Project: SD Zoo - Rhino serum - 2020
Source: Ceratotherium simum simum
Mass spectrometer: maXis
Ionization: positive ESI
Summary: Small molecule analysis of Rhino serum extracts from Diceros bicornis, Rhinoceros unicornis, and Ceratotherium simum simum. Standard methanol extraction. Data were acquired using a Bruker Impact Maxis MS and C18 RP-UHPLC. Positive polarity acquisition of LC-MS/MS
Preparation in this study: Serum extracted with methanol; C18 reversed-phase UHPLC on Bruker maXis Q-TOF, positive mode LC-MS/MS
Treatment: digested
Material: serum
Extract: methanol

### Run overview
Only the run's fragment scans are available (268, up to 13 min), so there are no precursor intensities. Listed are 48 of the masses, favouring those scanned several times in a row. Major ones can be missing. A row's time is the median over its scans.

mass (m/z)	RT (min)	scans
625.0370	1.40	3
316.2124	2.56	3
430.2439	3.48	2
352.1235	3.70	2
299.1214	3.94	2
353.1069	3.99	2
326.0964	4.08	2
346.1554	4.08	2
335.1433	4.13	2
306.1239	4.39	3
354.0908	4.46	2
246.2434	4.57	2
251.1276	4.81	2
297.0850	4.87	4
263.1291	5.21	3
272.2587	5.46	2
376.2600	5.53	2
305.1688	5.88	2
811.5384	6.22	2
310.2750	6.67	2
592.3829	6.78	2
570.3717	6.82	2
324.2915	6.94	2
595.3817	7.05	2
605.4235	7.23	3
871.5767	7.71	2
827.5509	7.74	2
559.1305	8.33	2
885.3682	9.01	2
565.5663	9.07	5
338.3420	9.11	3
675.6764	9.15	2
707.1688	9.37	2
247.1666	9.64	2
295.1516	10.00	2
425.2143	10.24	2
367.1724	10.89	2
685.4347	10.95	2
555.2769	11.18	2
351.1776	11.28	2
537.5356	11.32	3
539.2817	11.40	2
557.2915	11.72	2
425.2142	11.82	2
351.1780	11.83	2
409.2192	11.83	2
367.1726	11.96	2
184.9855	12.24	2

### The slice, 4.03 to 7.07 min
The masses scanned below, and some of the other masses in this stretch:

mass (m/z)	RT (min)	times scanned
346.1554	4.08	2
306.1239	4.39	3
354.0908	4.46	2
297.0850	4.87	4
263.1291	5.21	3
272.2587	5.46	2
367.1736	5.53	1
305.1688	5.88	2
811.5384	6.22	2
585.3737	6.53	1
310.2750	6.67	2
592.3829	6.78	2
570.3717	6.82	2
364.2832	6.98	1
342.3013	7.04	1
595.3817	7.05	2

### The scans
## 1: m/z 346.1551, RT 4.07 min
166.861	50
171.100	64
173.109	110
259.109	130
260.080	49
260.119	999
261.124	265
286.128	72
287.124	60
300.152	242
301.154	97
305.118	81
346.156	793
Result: Best ion formula, uncertain: C21H20N3O2+. (p = 0.70).
Peaks:
260.080 C16H10N3O+
346.156 C21H20N3O2+ precursor

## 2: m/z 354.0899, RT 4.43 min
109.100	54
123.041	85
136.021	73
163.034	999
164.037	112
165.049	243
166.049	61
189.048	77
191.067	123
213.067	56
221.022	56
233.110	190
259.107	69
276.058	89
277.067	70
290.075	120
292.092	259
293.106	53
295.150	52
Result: Best ion formula, uncertain: C18H16N3O3S+.

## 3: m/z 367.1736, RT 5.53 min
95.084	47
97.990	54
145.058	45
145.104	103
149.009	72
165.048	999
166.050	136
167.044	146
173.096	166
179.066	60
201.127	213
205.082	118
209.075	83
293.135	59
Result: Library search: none. No confident formula.

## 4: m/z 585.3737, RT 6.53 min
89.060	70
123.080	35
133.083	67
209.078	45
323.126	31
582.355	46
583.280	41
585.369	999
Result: Best ion formula, uncertain: C28H58O10P+. This scan alone may not settle the call.

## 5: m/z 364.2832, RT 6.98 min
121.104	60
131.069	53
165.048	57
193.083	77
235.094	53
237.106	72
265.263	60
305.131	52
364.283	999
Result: Ion formula C20H39NNaO3+; adduct and structure open. This ion alone may not settle the call.

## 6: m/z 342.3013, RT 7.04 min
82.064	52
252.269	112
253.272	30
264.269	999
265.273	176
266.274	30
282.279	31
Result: Likely the lipid Cer 20:1;O2 (C20H39NO3, [M+H]+). (p = 0.79).
Peaks:
82.064 C5H8N+
252.269 C17H34N+
264.269 C18H34N+

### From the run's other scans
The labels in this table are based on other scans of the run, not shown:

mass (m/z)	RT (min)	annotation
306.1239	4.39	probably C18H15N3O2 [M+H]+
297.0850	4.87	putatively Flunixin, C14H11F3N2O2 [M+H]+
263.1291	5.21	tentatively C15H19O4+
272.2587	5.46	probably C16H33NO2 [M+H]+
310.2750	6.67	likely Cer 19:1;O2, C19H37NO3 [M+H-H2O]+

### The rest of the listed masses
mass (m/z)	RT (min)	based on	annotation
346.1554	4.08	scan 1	tentatively C21H20N3O2+
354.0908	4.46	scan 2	tentatively C18H16N3O3S+
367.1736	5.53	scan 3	not assigned
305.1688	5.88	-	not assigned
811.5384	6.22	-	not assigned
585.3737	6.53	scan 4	tentatively C28H58O10P+
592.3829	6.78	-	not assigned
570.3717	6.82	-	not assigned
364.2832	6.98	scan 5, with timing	probably [M+Na]+ of the molecule that gives 342.3013 (likely Cer 20:1;O2)
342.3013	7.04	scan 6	likely Cer 20:1;O2, C20H39NO3 [M+H]+
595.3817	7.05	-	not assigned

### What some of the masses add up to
- At 7.04 min, 2 masses probably come from one molecule, likely Cer 20:1;O2 (C20H39NO3): 342.3013 [M+H]+ and 364.2832 [M+Na]+.